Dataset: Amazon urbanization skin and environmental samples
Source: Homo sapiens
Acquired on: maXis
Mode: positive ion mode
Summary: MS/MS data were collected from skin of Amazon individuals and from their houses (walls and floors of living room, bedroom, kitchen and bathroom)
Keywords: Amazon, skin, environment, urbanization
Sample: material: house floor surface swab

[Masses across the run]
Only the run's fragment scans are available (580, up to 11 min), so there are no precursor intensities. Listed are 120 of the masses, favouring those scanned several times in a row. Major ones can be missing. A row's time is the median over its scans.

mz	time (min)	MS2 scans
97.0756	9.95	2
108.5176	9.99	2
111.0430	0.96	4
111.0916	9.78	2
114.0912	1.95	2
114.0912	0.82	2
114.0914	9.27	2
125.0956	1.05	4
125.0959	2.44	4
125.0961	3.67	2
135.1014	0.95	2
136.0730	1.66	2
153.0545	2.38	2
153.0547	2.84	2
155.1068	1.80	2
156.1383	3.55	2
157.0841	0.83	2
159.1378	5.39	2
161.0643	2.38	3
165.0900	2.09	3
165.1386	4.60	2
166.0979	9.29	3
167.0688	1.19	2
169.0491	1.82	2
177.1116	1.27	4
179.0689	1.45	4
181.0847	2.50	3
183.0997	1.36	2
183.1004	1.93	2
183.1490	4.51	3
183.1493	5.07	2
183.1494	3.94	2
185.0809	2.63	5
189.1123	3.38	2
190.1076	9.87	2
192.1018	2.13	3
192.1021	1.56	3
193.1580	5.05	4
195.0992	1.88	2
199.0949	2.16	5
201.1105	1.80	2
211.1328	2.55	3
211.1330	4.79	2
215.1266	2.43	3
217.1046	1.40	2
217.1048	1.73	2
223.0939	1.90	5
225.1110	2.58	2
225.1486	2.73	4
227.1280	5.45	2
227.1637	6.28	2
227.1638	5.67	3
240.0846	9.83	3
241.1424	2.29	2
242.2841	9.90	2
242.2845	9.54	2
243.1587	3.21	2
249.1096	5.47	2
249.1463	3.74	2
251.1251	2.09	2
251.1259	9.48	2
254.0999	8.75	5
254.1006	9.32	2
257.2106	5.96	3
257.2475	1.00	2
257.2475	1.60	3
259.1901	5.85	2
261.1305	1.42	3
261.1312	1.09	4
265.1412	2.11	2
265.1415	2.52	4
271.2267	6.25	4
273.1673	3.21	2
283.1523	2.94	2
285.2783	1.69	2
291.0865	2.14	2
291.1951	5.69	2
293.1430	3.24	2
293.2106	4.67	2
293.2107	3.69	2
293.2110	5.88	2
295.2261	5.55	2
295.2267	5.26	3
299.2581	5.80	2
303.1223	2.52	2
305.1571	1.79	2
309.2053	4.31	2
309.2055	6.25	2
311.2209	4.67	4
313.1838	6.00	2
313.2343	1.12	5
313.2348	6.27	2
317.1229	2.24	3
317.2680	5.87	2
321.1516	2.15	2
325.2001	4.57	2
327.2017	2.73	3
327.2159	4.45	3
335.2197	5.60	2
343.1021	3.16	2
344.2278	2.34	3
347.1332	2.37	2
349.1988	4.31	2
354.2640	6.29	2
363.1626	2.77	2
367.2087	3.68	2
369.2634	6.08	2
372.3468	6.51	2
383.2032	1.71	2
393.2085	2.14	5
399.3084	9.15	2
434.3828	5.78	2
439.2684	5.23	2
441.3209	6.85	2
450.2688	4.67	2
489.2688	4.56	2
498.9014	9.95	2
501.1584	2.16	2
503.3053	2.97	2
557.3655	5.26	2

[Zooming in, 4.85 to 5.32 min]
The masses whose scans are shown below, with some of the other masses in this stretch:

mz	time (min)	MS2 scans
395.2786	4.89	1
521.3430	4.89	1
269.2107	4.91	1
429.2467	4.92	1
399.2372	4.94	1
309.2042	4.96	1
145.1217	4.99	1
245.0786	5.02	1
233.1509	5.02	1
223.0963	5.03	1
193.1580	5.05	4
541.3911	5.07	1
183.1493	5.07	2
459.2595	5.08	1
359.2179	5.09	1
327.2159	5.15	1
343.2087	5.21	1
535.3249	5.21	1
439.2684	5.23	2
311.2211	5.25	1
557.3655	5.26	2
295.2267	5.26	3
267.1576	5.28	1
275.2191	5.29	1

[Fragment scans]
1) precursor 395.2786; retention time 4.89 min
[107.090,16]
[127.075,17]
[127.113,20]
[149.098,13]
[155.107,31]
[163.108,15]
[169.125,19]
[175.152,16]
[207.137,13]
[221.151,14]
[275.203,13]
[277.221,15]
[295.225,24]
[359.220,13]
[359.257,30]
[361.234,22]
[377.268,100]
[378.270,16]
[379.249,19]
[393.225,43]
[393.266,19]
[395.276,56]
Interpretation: Tentative composition C23H39O5+.

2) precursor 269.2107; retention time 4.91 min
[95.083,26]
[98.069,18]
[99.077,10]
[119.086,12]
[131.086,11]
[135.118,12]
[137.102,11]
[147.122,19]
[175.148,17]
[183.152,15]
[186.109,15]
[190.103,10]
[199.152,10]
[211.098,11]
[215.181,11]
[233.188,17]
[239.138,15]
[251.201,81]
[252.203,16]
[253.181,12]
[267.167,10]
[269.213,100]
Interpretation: The ion is C16H29O3+.

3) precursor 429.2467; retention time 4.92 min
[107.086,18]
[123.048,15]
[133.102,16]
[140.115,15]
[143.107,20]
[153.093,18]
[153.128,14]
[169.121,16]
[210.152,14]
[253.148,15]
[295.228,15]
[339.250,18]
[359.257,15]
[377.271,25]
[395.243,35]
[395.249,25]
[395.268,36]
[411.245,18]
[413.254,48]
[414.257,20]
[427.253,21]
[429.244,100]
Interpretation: By mass alone: 153.128 C10H17O+, 133.102 C10H13+, 107.086 C8H11+. Formula: undetermined. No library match.

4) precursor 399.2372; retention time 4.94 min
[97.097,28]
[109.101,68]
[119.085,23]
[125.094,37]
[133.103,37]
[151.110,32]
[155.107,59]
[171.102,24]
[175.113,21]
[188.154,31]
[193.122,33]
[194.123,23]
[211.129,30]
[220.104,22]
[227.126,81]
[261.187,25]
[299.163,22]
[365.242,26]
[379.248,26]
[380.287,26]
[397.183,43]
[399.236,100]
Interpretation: Tentative composition C21H35O7+.

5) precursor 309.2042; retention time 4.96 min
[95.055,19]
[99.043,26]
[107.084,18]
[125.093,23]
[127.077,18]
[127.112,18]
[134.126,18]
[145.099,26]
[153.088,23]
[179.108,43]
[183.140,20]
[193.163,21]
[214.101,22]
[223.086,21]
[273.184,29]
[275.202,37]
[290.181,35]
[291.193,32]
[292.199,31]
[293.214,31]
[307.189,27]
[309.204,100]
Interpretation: Tentative composition C18H29O4+. This scan alone may not settle the call.

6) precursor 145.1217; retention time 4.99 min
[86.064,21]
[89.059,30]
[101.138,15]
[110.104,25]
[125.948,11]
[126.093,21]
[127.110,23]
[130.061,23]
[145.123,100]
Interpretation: Tentative composition C8H17O2+.

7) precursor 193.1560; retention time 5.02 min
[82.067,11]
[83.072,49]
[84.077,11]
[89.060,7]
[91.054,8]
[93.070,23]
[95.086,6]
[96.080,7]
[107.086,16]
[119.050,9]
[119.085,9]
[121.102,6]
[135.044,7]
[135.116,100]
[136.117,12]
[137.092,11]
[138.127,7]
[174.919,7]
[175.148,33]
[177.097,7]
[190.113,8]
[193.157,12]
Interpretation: By mass alone: 138.127 C9H16N+, 119.085 C9H11+, 89.060 C4H9O2+. Formula: undetermined. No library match.

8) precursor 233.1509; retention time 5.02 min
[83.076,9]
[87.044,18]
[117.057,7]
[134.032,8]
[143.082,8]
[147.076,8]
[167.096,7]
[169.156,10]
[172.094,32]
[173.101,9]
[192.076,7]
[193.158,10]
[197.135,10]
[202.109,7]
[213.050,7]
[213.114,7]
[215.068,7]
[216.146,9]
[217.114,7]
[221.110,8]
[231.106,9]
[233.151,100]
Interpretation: Mass differences fit CH5N to 202.109. By mass alone: 147.076 C5H11N2O3+, 87.044 C4H7O2+. Formula: undetermined. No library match.

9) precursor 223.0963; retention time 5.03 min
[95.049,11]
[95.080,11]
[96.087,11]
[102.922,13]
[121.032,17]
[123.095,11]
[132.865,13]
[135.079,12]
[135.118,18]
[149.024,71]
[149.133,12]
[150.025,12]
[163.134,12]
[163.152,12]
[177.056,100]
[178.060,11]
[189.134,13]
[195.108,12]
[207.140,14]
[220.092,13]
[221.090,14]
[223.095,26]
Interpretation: Likely formula C12H14O4 ([M+H]+, ion C12H15O4+).

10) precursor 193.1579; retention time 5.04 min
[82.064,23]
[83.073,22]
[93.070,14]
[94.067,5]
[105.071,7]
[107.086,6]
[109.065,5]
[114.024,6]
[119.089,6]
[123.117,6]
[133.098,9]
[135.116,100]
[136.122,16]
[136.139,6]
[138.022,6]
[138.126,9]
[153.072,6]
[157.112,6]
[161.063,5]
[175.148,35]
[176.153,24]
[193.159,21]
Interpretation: Likely formula C13H20O ([M+H]+, ion C13H21O+). (p = 0.73).
Chance of each structure for C13H20O [M+H]+: 0.22 Ionone, CC(=O)C=CC1C(C)=CCCC1(C)C | 0.18 beta-ionone, CC(=O)C=CC1=C(C)CCCC1(C)C | 0.08 pseudoionone, CC(=O)C=CC=C(C)CCC=C(C)C | 0.07 CC(=O)CCC1=C(C)C=CCC1(C)C | 0.07 6,8-Nonadien-2-one, 6-methyl-5-(1-methylethylidene)-, C=CC=C(C)C(CCC(C)=O)=C(C)C | 0.38 something else
Assigned peaks: m/z 93.070 C7H9+ | m/z 107.086 C8H11+ | m/z 109.065 C7H9O+ | m/z 123.117 C9H15+ | m/z 135.116 C10H15+ | m/z 175.148 C13H19+ | m/z 193.159 C13H21O+ precursor

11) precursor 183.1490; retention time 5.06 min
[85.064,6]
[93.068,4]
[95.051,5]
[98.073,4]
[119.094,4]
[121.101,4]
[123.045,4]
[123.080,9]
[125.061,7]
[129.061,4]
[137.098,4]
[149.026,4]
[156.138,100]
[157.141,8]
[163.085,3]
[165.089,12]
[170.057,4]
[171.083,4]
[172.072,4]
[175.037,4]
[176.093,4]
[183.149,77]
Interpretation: Tentative composition C10H19N2O+. (p = 0.54).
Assigned peaks: m/z 85.064 C5H9O+ | m/z 121.101 C9H13+ | m/z 123.080 C8H11O+ | m/z 156.138 C9H18NO+ | m/z 183.149 C10H19N2O+ precursor

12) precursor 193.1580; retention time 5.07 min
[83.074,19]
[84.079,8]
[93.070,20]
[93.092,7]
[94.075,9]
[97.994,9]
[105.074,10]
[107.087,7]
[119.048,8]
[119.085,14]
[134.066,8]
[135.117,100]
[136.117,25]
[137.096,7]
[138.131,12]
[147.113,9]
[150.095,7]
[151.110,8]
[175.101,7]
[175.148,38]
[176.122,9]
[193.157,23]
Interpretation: Likely formula C13H20O ([M+H]+, ion C13H21O+). (p = 0.73).
Chance of each structure for C13H20O [M+H]+: 0.22 Ionone, CC(=O)C=CC1C(C)=CCCC1(C)C | 0.18 beta-ionone, CC(=O)C=CC1=C(C)CCCC1(C)C | 0.08 pseudoionone, CC(=O)C=CC=C(C)CCC=C(C)C | 0.07 CC(=O)CCC1=C(C)C=CCC1(C)C | 0.07 6,8-Nonadien-2-one, 6-methyl-5-(1-methylethylidene)-, C=CC=C(C)C(CCC(C)=O)=C(C)C | 0.38 something else
Assigned peaks: m/z 93.070 C7H9+ | m/z 119.085 C9H11+ | m/z 135.117 C10H15+ | m/z 137.096 C9H13O+ | m/z 175.148 C13H19+ | m/z 193.157 C13H21O+ precursor

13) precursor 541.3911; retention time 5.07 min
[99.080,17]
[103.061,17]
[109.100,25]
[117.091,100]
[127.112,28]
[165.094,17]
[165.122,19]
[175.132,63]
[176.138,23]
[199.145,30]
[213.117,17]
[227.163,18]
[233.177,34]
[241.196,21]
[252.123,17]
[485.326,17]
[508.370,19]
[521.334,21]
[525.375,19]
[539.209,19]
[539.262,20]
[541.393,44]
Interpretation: Mass differences fit C4H8 to 485.326. By mass alone: 165.122 C6H17N2O3+. Formula: undetermined. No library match.

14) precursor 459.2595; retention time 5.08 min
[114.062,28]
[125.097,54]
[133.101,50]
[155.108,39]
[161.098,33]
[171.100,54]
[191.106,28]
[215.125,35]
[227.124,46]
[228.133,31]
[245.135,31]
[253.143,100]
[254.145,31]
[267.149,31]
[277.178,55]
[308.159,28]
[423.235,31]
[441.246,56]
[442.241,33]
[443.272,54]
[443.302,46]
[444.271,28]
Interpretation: By mass alone: 155.108 C9H15O2+, 133.101 C10H13+, 125.097 C8H13O+. Formula: undetermined. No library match.

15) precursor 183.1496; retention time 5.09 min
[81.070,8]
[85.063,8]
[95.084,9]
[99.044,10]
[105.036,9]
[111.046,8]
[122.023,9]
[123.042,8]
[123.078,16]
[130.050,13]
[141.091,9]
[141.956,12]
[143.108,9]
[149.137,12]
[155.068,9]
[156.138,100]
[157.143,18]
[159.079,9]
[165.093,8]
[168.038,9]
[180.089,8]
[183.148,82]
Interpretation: Likely formula C10H18N2O ([M+H]+, ion C10H19N2O+). (p = 0.76).
Assigned peaks: m/z 81.070 C6H9+ | m/z 156.138 C9H18NO+ | m/z 183.148 C10H19N2O+ precursor

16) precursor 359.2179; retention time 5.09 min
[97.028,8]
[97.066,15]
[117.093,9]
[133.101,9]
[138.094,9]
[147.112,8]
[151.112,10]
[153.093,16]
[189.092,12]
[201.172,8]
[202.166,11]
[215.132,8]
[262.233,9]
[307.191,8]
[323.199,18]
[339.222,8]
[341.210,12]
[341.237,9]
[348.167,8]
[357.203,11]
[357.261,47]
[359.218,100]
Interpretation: By mass alone: 147.112 C6H15N2O2+, 133.101 C10H13+. Formula: undetermined. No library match.

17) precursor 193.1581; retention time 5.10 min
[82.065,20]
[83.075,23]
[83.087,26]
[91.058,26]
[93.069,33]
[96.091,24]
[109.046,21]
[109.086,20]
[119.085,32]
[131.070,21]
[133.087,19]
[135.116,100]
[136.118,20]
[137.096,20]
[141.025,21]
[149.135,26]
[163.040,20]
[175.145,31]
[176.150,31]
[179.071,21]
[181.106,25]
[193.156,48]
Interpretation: The ion is C13H21O+. Much of the strong signal is not assigned to this ion.

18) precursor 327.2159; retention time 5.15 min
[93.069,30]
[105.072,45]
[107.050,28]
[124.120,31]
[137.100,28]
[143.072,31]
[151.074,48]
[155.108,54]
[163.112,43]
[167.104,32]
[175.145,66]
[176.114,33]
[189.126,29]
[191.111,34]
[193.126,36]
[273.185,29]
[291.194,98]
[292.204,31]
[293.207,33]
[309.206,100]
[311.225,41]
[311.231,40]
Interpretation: Tentative composition C18H31O5+. Much of the strong signal is not assigned to this ion.

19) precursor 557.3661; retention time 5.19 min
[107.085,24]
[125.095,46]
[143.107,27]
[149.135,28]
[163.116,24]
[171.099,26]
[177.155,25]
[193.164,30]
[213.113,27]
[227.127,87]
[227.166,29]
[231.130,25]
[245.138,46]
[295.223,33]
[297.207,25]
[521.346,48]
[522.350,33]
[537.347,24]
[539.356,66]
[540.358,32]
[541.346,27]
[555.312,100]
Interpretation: Mass differences fit H2O to 539.356, 2 H2O to 521.346. By mass alone: 107.085 C8H11+. Formula: undetermined. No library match.

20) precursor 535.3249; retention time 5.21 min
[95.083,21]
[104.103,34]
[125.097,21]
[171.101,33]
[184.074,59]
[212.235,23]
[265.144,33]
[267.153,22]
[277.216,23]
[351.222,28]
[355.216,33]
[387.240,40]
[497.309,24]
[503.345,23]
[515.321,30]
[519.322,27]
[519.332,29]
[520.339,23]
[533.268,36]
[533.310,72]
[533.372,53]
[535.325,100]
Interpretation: Mass differences fit HF to 515.321. By mass alone: 125.097 C8H13O+. Formula: undetermined. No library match.

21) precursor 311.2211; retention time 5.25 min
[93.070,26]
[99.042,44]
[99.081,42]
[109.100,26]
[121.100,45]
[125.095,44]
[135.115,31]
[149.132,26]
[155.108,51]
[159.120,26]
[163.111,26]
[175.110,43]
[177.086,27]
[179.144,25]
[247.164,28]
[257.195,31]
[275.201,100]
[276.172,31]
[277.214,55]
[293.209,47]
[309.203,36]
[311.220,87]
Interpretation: Tentative composition C18H31O4+.

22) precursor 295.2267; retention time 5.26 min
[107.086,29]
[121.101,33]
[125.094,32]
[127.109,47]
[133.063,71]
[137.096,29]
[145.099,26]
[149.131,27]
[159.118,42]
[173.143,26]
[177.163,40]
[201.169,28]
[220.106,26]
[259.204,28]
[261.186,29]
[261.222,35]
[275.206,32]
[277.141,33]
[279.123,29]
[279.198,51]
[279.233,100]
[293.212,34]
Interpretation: Likely formula C18H30O3 ([M+H]+, ion C18H31O3+).

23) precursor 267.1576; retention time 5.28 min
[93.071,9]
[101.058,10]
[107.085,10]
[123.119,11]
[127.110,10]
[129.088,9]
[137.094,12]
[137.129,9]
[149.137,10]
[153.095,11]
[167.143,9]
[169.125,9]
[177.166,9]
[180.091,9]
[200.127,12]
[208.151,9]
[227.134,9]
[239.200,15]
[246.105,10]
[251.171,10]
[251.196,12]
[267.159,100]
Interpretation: Tentative composition C15H23O4+. This spectrum alone may not be enough to confirm it.

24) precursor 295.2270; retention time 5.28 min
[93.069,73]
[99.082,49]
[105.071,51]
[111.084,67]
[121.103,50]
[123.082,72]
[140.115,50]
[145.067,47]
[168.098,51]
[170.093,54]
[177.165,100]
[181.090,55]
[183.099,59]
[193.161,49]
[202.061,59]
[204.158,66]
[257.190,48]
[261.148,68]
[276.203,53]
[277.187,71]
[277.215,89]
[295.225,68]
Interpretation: Tentative composition C18H31O3+. This scan alone may not settle the call. Much of the strong signal is not assigned to this ion.

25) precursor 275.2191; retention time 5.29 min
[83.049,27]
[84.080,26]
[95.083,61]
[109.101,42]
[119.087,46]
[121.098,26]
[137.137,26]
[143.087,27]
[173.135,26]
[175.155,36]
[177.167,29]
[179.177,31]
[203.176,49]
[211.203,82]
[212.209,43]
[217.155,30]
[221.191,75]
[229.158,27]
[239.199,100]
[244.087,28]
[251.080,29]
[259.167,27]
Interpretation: Mass differences fit 2 H2O to 239.199, CH2O2 + H2O to 211.203. Formula: undetermined. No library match.

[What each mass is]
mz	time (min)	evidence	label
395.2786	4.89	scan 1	tentatively C23H39O5+
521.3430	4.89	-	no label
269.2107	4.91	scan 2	probably C16H29O3+
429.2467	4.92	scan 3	no label
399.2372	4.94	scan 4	tentatively C21H35O7+
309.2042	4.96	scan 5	tentatively C18H29O4+
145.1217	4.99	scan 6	tentatively C8H17O2+
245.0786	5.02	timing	probably [M+Na]+ of the molecule that gives 223.0963 (C12H14O4)
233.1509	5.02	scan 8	no label
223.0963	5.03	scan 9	probably C12H14O4 [M+H]+
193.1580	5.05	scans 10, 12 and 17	probably C13H20O [M+H]+
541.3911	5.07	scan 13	no label
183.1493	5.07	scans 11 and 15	probably C10H18N2O [M+H]+
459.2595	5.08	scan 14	no label
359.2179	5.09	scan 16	no label
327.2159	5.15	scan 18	tentatively C18H31O5+ (the spectrum may be mixed)
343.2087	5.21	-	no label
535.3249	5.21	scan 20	no label
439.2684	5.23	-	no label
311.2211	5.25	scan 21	tentatively C18H31O4+
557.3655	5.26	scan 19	no label
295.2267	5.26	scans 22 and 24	probably C18H30O3 [M+H]+
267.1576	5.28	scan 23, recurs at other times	tentatively C15H23O4+ (perhaps background, or a peak's tail)
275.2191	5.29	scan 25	no label

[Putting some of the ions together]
- At 5.03 min, 2 masses probably come from one molecule, C12H14O4: 223.0963 [M+H]+ and 245.0786 [M+Na]+.